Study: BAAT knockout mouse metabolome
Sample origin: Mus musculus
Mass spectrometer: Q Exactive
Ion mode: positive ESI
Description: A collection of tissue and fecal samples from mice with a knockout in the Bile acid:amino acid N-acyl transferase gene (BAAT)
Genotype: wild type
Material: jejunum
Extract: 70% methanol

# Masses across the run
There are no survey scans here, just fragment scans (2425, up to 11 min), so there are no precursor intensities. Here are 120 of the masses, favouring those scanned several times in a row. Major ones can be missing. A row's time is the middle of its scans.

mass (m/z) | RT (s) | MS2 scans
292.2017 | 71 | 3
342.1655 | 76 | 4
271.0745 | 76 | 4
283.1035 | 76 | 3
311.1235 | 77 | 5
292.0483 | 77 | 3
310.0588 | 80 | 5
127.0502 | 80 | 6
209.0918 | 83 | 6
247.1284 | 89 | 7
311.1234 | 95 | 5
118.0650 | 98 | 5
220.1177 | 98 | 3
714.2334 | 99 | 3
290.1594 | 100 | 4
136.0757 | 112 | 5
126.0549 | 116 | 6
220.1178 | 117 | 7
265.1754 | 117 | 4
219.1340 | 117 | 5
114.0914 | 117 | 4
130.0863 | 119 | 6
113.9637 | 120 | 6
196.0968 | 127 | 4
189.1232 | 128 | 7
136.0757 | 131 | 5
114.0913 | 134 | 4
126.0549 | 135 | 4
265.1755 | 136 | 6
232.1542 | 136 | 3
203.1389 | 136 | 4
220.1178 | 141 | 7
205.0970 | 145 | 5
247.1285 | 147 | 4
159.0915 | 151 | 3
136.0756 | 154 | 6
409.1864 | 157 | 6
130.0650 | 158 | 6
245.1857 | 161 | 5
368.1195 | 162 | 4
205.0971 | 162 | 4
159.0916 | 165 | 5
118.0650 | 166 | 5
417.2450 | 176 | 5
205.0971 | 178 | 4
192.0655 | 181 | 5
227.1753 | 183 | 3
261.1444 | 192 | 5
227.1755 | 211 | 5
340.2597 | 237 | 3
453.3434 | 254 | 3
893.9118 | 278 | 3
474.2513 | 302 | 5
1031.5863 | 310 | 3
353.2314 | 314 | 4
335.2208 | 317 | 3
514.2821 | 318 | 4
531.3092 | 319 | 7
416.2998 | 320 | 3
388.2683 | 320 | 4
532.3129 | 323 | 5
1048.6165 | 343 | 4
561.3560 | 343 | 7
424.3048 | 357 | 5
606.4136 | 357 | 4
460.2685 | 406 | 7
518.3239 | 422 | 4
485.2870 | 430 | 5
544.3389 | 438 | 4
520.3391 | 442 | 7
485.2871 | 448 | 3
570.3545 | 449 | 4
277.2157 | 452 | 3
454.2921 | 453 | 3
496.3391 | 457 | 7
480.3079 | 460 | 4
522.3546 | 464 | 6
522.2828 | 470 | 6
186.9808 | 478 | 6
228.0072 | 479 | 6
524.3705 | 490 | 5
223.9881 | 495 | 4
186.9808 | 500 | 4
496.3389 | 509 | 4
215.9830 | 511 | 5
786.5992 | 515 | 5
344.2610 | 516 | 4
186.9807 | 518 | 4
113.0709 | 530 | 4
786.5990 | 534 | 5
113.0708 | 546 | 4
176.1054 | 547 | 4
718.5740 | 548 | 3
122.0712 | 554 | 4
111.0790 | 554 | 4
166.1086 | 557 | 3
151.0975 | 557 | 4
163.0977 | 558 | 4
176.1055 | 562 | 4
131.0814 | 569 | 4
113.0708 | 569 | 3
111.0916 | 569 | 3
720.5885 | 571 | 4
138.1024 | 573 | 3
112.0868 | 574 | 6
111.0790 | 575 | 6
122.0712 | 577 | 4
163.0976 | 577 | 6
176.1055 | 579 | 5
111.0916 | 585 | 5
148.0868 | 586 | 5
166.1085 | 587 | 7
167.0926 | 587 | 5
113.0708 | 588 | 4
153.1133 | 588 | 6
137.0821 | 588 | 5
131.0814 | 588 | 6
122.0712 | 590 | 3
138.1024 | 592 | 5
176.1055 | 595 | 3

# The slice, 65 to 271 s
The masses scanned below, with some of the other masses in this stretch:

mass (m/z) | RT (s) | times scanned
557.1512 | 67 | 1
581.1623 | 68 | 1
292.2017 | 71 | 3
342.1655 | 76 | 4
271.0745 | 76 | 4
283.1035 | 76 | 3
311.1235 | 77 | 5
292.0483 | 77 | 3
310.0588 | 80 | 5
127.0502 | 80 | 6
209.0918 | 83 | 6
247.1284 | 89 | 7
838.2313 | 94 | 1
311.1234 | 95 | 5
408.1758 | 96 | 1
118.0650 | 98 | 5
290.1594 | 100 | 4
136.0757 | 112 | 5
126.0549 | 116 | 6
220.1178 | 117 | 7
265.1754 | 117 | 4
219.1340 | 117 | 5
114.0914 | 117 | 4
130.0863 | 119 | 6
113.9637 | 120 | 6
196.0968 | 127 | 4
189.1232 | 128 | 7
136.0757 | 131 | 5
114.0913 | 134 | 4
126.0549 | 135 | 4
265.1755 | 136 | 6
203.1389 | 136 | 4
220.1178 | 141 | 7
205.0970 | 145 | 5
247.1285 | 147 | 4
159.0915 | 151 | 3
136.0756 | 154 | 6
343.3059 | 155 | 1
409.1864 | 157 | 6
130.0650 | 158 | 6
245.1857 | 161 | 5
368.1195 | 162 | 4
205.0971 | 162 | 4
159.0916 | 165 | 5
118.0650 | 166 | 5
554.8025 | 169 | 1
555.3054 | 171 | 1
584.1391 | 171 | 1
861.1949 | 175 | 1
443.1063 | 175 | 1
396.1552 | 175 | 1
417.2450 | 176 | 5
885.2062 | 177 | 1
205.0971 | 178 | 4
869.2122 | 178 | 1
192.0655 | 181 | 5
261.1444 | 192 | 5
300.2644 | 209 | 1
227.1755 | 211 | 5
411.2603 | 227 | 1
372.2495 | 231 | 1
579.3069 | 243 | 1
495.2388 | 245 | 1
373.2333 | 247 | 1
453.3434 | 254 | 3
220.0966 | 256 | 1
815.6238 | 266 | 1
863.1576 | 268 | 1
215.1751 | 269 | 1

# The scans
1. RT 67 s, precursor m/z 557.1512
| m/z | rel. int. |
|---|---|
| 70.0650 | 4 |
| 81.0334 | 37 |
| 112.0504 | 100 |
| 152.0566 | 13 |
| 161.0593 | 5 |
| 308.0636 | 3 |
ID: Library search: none. Candidate ion formulas, none certain: C26H29N4O6S2+ 0.23; C17H31N6O11P2+ 0.16. By mass alone: 112.0504 C4H6N3O+, 81.0334 C5H5O+.

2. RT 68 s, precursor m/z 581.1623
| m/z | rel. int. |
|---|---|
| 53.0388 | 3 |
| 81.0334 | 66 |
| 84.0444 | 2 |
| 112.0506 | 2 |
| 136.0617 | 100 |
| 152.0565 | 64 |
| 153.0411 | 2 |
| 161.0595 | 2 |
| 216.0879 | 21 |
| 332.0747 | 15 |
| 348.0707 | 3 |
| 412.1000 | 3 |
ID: Likely formula C20H25N10O9P ([M+H]+, ion C20H26N10O9P+). Likely class: Purine nucleotides.
Possible structures for C20H25N10O9P [M+H]+ (probability): 25% Nc1nc2c(ncn2C2CC(O)C(COP(=O)(O)OC3CC(n4cnc5c(N)ncnc54)OC3CO)O2)c(=O)[nH]1 | 20% Nc1nc2c(ncn2C2CC(O)C(COP(=O)(O)OCC3OC(n4cnc5c(N)ncnc54)CC3O)O2)c(=O)[nH]1 | 6% Nc1nc2c(ncn2C2CC(OP(=O)(O)OCC3OC(n4cnc5c(N)ncnc54)CC3O)C(CO)O2)c(=O)[nH]1 | 4% Nc1nc2c(ncn2C2OC(CO)CC2OP(=O)(O)OCC2OC(n3cnc4c(N)ncnc43)CC2O)c(=O)[nH]1 | 45% something else
Peaks: 216.0879 C10H10N5O+ | 152.0565 C5H6N5O+ | 136.0617 C5H6N5+ | 81.0334 C5H5O+

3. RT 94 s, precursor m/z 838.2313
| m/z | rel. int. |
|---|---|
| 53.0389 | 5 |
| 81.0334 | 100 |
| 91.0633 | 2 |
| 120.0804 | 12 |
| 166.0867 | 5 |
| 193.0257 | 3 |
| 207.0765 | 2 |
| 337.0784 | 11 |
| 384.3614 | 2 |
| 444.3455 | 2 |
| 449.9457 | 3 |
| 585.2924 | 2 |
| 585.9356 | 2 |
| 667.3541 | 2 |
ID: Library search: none. Formula: undetermined. By mass alone: 120.0804 C8H10N+, 81.0334 C5H5O+.

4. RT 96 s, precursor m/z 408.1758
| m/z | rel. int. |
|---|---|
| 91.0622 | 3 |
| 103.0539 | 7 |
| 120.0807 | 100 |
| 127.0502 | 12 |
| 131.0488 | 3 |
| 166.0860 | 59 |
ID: Likely formula C19H25N3O7 ([M+H]+, ion C19H26N3O7+).
Peaks: 166.0860 C9H12NO2+ | 127.0502 C5H7N2O2+ | 120.0807 C8H10N+ | 103.0539 C8H7+

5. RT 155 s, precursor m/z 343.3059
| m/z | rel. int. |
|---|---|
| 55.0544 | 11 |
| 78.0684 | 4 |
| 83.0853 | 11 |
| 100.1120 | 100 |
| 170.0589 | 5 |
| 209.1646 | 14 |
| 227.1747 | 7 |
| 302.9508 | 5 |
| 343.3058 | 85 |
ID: Tentatively N,N'-bis(6-aminohexyl)hexanediamide, NCCCCCCNC(=O)CCCCC(=O)NCCCCCCN (C18H38N4O2, [M+H]+).
Possible structures for C18H38N4O2 [M+H]+ (probability): 56% N,N'-bis(6-aminohexyl)hexanediamide, NCCCCCCNC(=O)CCCCC(=O)NCCCCCCN | 44% something else
Peaks: 343.3058 C18H39N4O2+ (precursor) | 227.1747 C12H23N2O2+ | 100.1120 C6H14N+ | 83.0853 C6H11+ | 55.0544 C4H7+

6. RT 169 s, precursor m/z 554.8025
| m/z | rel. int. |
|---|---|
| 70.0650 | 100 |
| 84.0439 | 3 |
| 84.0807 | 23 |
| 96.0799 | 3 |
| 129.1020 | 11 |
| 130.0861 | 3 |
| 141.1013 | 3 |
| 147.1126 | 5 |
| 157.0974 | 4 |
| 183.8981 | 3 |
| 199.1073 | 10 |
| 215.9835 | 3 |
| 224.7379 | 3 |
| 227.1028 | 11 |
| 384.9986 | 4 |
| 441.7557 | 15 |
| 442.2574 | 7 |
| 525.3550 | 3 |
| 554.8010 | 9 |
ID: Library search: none. Formula: undetermined. By mass alone: 129.1020 C6H13N2O+, 84.0807 C5H10N+, 70.0650 C4H8N+. Often a marker: 84.0807 (lysine or pipecolate immonium), 70.0650 (proline immonium); isomers are possible.

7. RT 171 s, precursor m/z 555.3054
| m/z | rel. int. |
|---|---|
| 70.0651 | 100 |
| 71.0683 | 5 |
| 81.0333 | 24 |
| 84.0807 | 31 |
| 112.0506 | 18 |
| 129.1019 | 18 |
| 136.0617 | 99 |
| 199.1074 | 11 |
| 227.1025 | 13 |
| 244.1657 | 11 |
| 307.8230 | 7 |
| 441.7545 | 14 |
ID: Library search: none. Formula: undetermined. By mass alone: 136.0617 C5H6N5+, 129.1019 C6H13N2O+, 112.0506 C4H6N3O+, 84.0807 C5H10N+, 81.0333 C5H5O+, 70.0651 C4H8N+. Often a marker: 136.0617 (protonated adenine), 84.0807 (lysine or pipecolate immonium), 70.0651 (proline immonium); isomers are possible.

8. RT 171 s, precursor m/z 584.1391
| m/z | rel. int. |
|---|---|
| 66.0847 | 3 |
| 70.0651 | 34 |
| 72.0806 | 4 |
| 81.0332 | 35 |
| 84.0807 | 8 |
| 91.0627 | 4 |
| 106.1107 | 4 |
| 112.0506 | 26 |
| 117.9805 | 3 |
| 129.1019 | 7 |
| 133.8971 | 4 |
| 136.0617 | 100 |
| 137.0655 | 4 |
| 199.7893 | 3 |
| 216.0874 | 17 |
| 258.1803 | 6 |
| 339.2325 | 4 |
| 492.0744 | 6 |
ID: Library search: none. Formula: undetermined. By mass alone: 136.0617 C5H6N5+, 129.1019 C6H13N2O+, 112.0506 C4H6N3O+, 84.0807 C5H10N+, 81.0332 C5H5O+, 70.0651 C4H8N+. Often a marker: 136.0617 (protonated adenine), 70.0651 (proline immonium); isomers are possible.

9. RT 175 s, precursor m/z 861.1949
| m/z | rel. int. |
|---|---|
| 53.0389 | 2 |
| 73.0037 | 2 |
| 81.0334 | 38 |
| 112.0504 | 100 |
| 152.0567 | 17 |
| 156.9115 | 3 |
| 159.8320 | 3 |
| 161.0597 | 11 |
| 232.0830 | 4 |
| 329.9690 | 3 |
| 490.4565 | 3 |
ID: Likely formula C29H38N10O17P2 ([M+H]+, ion C29H39N10O17P2+). Likely class: Pyrimidine nucleotides.
Possible structures for C29H38N10O17P2 [M+H]+ (probability): 11% Cc1cn(C2CC(O)C(COP(=O)(O)OC3CC(n4cnc5c(=O)[nH]c(N)nc54)OC3COP(=O)(O)OC3CC(n4ccc(N)nc4=O)OC3CO)O2)c(=O)[nH]c1=O | 8% Cc1cn(C2CC(O)C(COP(=O)(O)OC3CC(n4ccc(N)nc4=O)OC3COP(=O)(O)OC3CC(n4cnc5c(=O)[nH]c(N)nc54)OC3CO)O2)c(=O)[nH]c1=O | 5% Cc1cn(C2CC(OP(=O)(O)OCC3OC(n4ccc(N)nc4=O)CC3O)C(COP(=O)(O)OC3CC(n4cnc5c(=O)[nH]c(N)nc54)OC3CO)O2)c(=O)[nH]c1=O | 76% something else
Peaks: 152.0567 C5H6N5O+ | 112.0504 C4H6N3O+ | 81.0334 C5H5O+

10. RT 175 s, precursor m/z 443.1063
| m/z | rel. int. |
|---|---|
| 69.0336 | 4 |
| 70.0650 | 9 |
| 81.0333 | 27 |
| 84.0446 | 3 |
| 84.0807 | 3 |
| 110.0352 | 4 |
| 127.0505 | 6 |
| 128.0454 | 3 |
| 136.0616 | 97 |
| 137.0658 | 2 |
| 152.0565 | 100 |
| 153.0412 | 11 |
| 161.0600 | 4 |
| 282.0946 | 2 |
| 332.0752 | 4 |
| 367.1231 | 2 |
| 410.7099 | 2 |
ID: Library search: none. Candidate ion formulas, none certain: C15H20N6O8P+ 0.18. By mass alone: 136.0616 C5H6N5+, 127.0505 C5H7N2O2+, 81.0333 C5H5O+, 70.0650 C4H8N+. Often a marker: 136.0616 (protonated adenine); isomers are possible.

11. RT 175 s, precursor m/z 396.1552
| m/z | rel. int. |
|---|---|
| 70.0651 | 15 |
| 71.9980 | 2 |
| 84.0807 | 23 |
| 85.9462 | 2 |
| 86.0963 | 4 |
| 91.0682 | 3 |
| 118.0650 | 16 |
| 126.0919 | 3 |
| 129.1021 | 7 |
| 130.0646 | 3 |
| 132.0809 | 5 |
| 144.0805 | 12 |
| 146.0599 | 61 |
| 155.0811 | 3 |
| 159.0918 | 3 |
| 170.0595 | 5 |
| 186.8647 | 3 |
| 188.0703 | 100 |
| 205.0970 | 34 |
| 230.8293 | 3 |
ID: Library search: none. Candidate ion formulas, none certain: C21H22N3O5+ 0.55. Top candidate: [M+H]+ of C21H21N3O5. If C21H22N3O5+: assigned product ions: 205.0970 C11H13N2O2+, 188.0703 C11H10NO2+, 170.0595 C11H8NO+, 146.0599 C9H8NO+, 144.0805 C10H10N+, 132.0809 C9H10N+, 129.1021 C6H13N2O+, 118.0650 C8H8N+, 84.0807 C5H10N+, 70.0651 C4H8N+.

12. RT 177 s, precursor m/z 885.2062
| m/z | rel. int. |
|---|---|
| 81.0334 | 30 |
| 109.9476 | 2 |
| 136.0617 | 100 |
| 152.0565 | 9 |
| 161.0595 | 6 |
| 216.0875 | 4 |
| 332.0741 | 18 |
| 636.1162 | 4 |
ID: Tentatively Cc1cn(C2CC(O)C(COP(=O)(O)OC3CC(n4cnc5c(=O)[nH]c(N)nc54)OC3COP(=O)(O)OC3CC(n4cnc5c(N)ncnc54)OC3CO)O2)c(=O)[nH]c1=O or a related isomer (C30H38N12O16P2, [M+H]+). Likely class: Pyrimidine nucleotides.
Peaks: 152.0565 C5H6N5O+ | 136.0617 C5H6N5+ | 81.0334 C5H5O+

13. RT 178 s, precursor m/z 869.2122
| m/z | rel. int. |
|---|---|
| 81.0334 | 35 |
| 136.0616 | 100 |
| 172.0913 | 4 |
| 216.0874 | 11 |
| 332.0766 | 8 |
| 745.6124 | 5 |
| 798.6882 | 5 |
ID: Likely formula C30H38N12O15P2 ([M+H]+, ion C30H39N12O15P2+).
Possible structures for C30H38N12O15P2 [M+H]+ (probability): 23% Cc1cn(C2CC(O)C(COP(=O)(O)OC3CC(n4cnc5c(=O)[nH]c(N)nc54)OC3COP(=O)(O)OC3CC(n4cnc5c(N)ncnc54)OC3C)O2)c(=O)[nH]c1=O | 15% Cc1cn(C2CC(OP(=O)(O)OCC3OC(n4cnc5c(N)ncnc54)CC3OP(=O)(O)OCC3OC(n4cnc5c(N)ncnc54)CC3O)C(CO)O2)c(=O)[nH]c1=O | 13% Cc1cn(C2CC(O)C(COP(=O)(O)OC3CC(n4cnc5c(N)ncnc54)OC3COP(=O)(O)OC3CC(n4cnc5c(N)ncnc54)OC3CO)O2)c(=O)[nH]c1=O | 7% Cc1cn(C2CC(OP(=O)(O)OCC3OC(n4cnc5cnc(N)nc54)CC3OP(=O)(O)OCC3OC(n4cnc5c(N)ncnc54)CC3O)C(CO)O2)c(=O)[nH]c1=O | 4% Nc1ccn(C2CC(OP(=O)(O)OCC3OC(n4ccc5c(=O)[nH]c(N)nc54)CC3O)C(COP(=O)(O)OC3CC(n4cnc5cnc(N)nc54)OC3CO)O2)c(=O)n1 | 38% something else
Peaks: 136.0616 C5H6N5+ | 81.0334 C5H5O+

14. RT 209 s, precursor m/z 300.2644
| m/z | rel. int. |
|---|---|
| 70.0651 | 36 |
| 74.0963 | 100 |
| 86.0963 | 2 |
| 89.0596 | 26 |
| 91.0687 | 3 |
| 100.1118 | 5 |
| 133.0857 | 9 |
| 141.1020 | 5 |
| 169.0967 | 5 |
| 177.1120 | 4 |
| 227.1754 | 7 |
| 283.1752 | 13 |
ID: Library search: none. Candidate ion formulas, none certain: C16H34N3O2+ 0.50. Top candidate: [M+H]+ of C16H33N3O2. If C16H34N3O2+: assigned product ions: 227.1754 C12H23N2O2+, 141.1020 C7H13N2O+, 100.1118 C6H14N+, 74.0963 C4H12N+, 70.0651 C4H8N+.

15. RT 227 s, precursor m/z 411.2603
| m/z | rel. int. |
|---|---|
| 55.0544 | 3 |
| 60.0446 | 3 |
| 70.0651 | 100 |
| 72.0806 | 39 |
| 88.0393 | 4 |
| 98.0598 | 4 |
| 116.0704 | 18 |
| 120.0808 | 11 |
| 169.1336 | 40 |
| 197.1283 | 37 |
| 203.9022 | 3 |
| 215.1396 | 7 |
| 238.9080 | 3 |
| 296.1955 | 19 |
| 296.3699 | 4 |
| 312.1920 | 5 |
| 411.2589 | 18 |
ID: Likely formula C20H34N4O5 ([M+H]+, ion C20H35N4O5+).
Possible structures for C20H34N4O5 [M+H]+ (probability): 21% CC(C)C(N)C(=O)N1CCCC1C(=O)NC(C(=O)N1CCCC1C(=O)O)C(C)C (in silico) | 4% Pro-Val-Val-Pro, CC(C)C(NC(=O)C1CCCN1)C(=O)NC(C(=O)N1CCCC1C(=O)O)C(C)C | 75% something else
Peaks: 411.2589 C20H35N4O5+ (precursor) | 312.1920 C15H26N3O4+ | 296.1955 C15H26N3O3+ | 215.1396 C10H19N2O3+ | 197.1283 C10H17N2O2+ | 169.1336 C9H17N2O+ | 120.0808 C8H10N+ | 116.0704 C5H10NO2+ | 88.0393 C3H6NO2+ | 72.0806 C4H10N+ | 70.0651 C4H8N+

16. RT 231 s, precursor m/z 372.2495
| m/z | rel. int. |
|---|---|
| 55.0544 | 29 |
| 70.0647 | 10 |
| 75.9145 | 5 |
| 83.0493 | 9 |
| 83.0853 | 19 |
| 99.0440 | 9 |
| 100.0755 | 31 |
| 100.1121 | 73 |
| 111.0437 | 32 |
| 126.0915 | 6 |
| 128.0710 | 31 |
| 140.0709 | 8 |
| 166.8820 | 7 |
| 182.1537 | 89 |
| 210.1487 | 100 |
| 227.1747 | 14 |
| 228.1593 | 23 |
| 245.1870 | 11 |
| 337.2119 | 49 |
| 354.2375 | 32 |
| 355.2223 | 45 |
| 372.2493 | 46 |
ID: Likely formula C18H33N3O5 ([M+H]+, ion C18H34N3O5+).
Peaks: 372.2493 C18H34N3O5+ (precursor) | 355.2223 C18H31N2O5+ | 354.2375 C18H32N3O4+ | 337.2119 C18H29N2O4+ | 228.1593 C12H22NO3+ | 227.1747 C12H23N2O2+ | 210.1487 C12H20NO2+ | 182.1537 C11H20NO+ | 140.0709 C7H10NO2+ | 128.0710 C6H10NO2+ | 126.0915 C7H12NO+ | 111.0437 C6H7O2+ | 100.1121 C6H14N+ | 100.0755 C5H10NO+ | 99.0440 C5H7O2+ | 83.0853 C6H11+ | 83.0493 C5H7O+ | 70.0647 C4H8N+ | 55.0544 C4H7+

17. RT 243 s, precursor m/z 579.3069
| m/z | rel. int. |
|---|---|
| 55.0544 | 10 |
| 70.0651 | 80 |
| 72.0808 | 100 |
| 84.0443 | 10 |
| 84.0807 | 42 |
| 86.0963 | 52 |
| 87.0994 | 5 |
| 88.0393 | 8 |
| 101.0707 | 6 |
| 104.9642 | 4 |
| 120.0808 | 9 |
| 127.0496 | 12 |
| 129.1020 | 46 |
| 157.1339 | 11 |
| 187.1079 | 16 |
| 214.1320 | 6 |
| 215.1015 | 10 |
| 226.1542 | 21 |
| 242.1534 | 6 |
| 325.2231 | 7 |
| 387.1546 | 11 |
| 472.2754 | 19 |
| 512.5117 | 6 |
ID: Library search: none. Formula: undetermined. By mass alone: 157.1339 C8H17N2O+, 129.1020 C6H13N2O+, 127.0496 C5H7N2O2+, 120.0808 C8H10N+, 101.0707 C4H9N2O+, 88.0393 C3H6NO2+, 86.0963 C5H12N+, 84.0807 C5H10N+, 84.0443 C4H6NO+, 72.0808 C4H10N+, 70.0651 C4H8N+, 55.0544 C4H7+. Often a marker: 86.0963 (leucine or isoleucine immonium), 84.0807 (lysine or pipecolate immonium), 70.0651 (proline immonium); isomers are possible.

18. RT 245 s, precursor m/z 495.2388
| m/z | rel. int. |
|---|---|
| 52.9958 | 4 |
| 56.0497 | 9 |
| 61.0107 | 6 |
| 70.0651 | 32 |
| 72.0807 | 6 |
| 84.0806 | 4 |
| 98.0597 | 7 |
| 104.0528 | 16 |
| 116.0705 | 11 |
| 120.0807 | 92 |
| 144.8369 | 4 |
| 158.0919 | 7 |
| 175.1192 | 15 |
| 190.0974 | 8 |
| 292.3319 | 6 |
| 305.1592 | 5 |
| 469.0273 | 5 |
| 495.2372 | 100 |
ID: Likely formula C22H34N6O5S ([M+H]+, ion C22H35N6O5S+).
Possible structures for C22H34N6O5S [M+H]+ (probability): 17% CSCCC(NC(C)=O)C(=O)NC(Cc1ccccc1)C(=O)NC(CCCNC(=N)N)C(=O)O (in silico) | 83% something else
Peaks: 495.2372 C22H35N6O5S+ (precursor) | 305.1592 C15H21N4O3+ | 190.0974 C10H12N3O+ | 175.1192 C6H15N4O2+ | 158.0919 C6H12N3O2+ | 120.0807 C8H10N+ | 116.0705 C5H10NO2+ | 104.0528 C4H10NS+ | 98.0597 C5H8NO+ | 84.0806 C5H10N+ | 72.0807 C4H10N+ | 70.0651 C4H8N+ | 61.0107 C2H5S+ | 56.0497 C3H6N+

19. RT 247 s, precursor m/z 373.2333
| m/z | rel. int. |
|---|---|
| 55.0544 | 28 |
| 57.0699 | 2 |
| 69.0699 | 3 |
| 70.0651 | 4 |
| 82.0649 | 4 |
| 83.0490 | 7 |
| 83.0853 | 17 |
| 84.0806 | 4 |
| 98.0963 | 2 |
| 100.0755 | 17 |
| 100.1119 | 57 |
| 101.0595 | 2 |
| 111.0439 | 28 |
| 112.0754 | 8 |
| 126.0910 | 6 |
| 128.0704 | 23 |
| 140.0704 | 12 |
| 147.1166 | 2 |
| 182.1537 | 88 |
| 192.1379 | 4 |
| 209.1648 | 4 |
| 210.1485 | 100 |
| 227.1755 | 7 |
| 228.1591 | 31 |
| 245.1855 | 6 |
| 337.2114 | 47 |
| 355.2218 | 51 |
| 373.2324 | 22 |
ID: Ion formula C18H33N2O6+; adduct and structure open.
Peaks: 373.2324 C18H33N2O6+ (precursor) | 355.2218 C18H31N2O5+ | 337.2114 C18H29N2O4+ | 245.1855 C12H25N2O3+ | 228.1591 C12H22NO3+ | 227.1755 C12H23N2O2+ | 210.1485 C12H20NO2+ | 182.1537 C11H20NO+ | 140.0704 C7H10NO2+ | 128.0704 C6H10NO2+ | 126.0910 C7H12NO+ | 112.0754 C6H10NO+ | 111.0439 C6H7O2+ | 100.1119 C6H14N+ | 100.0755 C5H10NO+ | 83.0853 C6H11+ | 83.0490 C5H7O+ | 82.0649 C5H8N+ | 70.0651 C4H8N+ | 55.0544 C4H7+

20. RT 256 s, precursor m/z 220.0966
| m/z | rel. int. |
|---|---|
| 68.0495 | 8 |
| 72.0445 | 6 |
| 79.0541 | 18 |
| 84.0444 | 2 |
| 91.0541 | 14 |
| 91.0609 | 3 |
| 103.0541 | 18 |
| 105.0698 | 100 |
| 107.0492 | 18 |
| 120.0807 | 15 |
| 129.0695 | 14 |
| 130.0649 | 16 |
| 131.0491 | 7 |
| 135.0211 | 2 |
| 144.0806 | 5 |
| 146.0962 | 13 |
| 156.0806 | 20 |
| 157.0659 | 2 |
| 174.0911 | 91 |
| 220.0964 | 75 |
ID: Ion formula C12H14NO3+; adduct and structure open.
Peaks: 220.0964 C12H14NO3+ (precursor) | 174.0911 C11H12NO+ | 156.0806 C11H10N+ | 146.0962 C10H12N+ | 144.0806 C10H10N+ | 131.0491 C9H7O+ | 130.0649 C9H8N+ | 129.0695 C10H9+ | 120.0807 C8H10N+ | 107.0492 C7H7O+ | 105.0698 C8H9+ | 103.0541 C8H7+ | 91.0541 C7H7+ | 79.0541 C6H7+ | 72.0445 C3H6NO+ | 68.0495 C4H6N+

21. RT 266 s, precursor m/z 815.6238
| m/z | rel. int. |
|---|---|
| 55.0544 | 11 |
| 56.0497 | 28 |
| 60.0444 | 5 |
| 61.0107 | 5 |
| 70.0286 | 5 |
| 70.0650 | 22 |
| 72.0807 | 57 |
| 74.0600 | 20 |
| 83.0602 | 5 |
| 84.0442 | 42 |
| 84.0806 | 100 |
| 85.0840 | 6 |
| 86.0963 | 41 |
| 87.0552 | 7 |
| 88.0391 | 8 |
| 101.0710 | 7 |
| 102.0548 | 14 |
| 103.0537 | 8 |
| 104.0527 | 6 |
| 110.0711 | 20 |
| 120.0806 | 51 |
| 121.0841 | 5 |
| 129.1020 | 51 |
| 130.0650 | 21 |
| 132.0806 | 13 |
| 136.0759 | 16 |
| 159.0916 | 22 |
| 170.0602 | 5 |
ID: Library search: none. Formula: undetermined. By mass alone: 159.0916 C10H11N2+, 136.0759 C8H10NO+, 132.0806 C9H10N+, 130.0650 C9H8N+, 129.1020 C6H13N2O+, 120.0806 C8H10N+, 110.0711 C5H8N3+, 103.0537 C8H7+, 102.0548 C4H8NO2+, 101.0710 C4H9N2O+, 88.0391 C3H6NO2+, 87.0552 C3H7N2O+, 86.0963 C5H12N+, 84.0806 C5H10N+, 84.0442 C4H6NO+, 74.0600 C3H8NO+, 72.0807 C4H10N+, 70.0650 C4H8N+, 70.0286 C3H4NO+, 56.0497 C3H6N+, 55.0544 C4H7+. Often a marker: 159.0916 (tryptophan immonium), 136.0759 (tyrosine immonium), 130.0650 (indole methylene); isomers are possible.

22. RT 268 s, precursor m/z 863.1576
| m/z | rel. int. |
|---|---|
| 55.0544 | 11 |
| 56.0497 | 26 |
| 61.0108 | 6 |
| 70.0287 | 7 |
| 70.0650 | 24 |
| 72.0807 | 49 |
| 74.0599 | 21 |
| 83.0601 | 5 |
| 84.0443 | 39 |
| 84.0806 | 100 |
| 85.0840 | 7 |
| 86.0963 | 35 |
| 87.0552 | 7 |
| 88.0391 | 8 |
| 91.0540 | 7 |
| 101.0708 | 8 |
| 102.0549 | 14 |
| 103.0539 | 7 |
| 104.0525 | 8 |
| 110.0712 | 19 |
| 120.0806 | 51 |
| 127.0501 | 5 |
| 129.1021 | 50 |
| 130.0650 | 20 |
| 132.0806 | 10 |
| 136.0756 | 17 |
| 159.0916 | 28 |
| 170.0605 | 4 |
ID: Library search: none. Formula: undetermined. By mass alone: 159.0916 C10H11N2+, 136.0756 C8H10NO+, 132.0806 C9H10N+, 130.0650 C9H8N+, 129.1021 C6H13N2O+, 127.0501 C5H7N2O2+, 120.0806 C8H10N+, 110.0712 C5H8N3+, 103.0539 C8H7+, 102.0549 C4H8NO2+, 101.0708 C4H9N2O+, 91.0540 C7H7+, 88.0391 C3H6NO2+, 87.0552 C3H7N2O+, 86.0963 C5H12N+, 84.0806 C5H10N+, 84.0443 C4H6NO+, 83.0601 C4H7N2+, 74.0599 C3H8NO+, 72.0807 C4H10N+, 70.0650 C4H8N+, 70.0287 C3H4NO+, 56.0497 C3H6N+, 55.0544 C4H7+. Often a marker: 159.0916 (tryptophan immonium), 136.0756 (tyrosine immonium), 130.0650 (indole methylene); isomers are possible.

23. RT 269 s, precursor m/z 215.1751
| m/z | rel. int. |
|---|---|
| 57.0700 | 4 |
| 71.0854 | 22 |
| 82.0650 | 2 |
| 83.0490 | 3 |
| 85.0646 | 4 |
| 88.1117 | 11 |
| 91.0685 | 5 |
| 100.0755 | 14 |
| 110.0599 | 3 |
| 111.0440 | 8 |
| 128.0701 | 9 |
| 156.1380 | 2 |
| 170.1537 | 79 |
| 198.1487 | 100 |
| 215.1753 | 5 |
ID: Likely formula C11H22N2O2 ([M+H]+, ion C11H23N2O2+).
Possible structures for C11H22N2O2 [M+H]+ (probability): 38% N'-pentylhexanediamide, CCCCCNC(=O)CCCCC(N)=O | 7% CCC(C)CNC(=O)CCCCC(N)=O (in silico) | 4% N'-(3-methylbutyl)hexanediamide, CC(C)CCNC(=O)CCCCC(N)=O | 51% something else
Peaks: 215.1753 C11H23N2O2+ (precursor) | 198.1487 C11H20NO2+ | 170.1537 C10H20NO+ | 128.0701 C6H10NO2+ | 111.0440 C6H7O2+ | 100.0755 C5H10NO+ | 88.1117 C5H14N+ | 85.0646 C5H9O+ | 71.0854 C5H11+

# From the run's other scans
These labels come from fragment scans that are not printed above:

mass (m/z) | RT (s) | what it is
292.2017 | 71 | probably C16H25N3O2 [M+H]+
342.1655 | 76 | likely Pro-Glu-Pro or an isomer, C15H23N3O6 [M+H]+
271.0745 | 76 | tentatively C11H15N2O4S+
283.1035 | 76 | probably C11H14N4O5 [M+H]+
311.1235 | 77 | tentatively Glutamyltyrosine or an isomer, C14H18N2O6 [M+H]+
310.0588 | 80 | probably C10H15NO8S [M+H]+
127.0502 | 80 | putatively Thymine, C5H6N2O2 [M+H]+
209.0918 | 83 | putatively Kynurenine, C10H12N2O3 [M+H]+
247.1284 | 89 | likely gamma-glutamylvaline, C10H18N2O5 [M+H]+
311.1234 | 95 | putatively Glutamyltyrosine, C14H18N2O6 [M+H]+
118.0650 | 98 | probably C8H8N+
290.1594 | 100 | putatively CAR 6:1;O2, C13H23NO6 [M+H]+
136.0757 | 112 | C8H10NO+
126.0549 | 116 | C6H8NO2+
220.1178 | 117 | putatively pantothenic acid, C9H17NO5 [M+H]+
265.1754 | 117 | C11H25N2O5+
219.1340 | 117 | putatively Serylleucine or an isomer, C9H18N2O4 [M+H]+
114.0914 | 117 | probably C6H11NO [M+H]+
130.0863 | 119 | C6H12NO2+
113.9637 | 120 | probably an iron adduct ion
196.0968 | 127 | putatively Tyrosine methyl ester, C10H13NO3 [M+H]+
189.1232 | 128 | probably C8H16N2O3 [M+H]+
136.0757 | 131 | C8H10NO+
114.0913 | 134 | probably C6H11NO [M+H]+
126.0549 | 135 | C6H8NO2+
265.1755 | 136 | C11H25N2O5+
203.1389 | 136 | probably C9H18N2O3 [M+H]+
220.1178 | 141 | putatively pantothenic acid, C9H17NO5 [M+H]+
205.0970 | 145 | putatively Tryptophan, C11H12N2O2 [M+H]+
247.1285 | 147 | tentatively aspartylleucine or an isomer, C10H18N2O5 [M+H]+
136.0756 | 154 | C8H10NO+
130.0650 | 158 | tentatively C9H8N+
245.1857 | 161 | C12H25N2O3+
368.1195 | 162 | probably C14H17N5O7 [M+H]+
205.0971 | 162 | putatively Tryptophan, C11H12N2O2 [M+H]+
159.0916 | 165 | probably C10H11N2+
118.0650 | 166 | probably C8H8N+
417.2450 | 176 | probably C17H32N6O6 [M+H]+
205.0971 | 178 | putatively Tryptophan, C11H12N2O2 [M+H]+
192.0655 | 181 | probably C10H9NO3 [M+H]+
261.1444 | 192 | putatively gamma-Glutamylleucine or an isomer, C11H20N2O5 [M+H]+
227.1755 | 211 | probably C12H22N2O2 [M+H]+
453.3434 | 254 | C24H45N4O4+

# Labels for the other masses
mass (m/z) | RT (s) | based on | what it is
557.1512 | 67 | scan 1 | unlabelled
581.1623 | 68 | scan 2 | probably C20H25N10O9P [M+H]+
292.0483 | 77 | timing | probably [M+H-H2O]+ of the molecule that gives 310.0588 (C10H15NO8S)
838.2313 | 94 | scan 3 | unlabelled
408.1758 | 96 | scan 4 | probably C19H25N3O7 [M+H]+
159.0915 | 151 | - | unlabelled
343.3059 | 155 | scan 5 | tentatively N,N'-bis(6-aminohexyl)hexanediamide, C18H38N4O2 [M+H]+, usually a lab contaminant
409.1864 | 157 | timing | probably [2M+H]+ of the molecule that gives 205.0971 (putatively Tryptophan)
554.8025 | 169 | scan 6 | unlabelled
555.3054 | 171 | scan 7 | unlabelled
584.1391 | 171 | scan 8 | unlabelled
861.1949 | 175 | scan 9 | probably C29H38N10O17P2 [M+H]+
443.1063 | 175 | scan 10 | unlabelled
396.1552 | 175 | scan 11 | unlabelled
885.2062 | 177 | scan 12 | tentatively Cc1cn(C2CC(O)C(COP(=O)(O)OC3CC(n4cnc5c(=O)[nH]c(N)nc54)OC3COP(=O)(O)OC3CC(n4cnc5c(N)ncnc54)OC3CO)O2)c(=O)[nH]c1=O or an isomer, C30H38N12O16P2 [M+H]+
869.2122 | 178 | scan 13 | probably C30H38N12O15P2 [M+H]+
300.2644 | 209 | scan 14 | unlabelled
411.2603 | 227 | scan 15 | probably C20H34N4O5 [M+H]+
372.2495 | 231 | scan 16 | probably C18H33N3O5 [M+H]+
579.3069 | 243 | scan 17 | unlabelled
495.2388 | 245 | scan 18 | probably C22H34N6O5S [M+H]+
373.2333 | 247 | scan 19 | C18H33N2O6+
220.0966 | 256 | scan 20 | C12H14NO3+
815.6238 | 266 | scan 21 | unlabelled
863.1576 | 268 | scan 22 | unlabelled
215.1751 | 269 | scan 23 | probably C11H22N2O2 [M+H]+

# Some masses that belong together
- At 80 s, 2 masses probably come from one molecule, C10H15NO8S: 310.0588 [M+H]+ and 292.0483 [M+H-H2O]+.
- At 162 s, 2 masses probably come from one molecule, putatively Tryptophan (C11H12N2O2): 205.0971 [M+H]+ and 409.1864 [2M+H]+.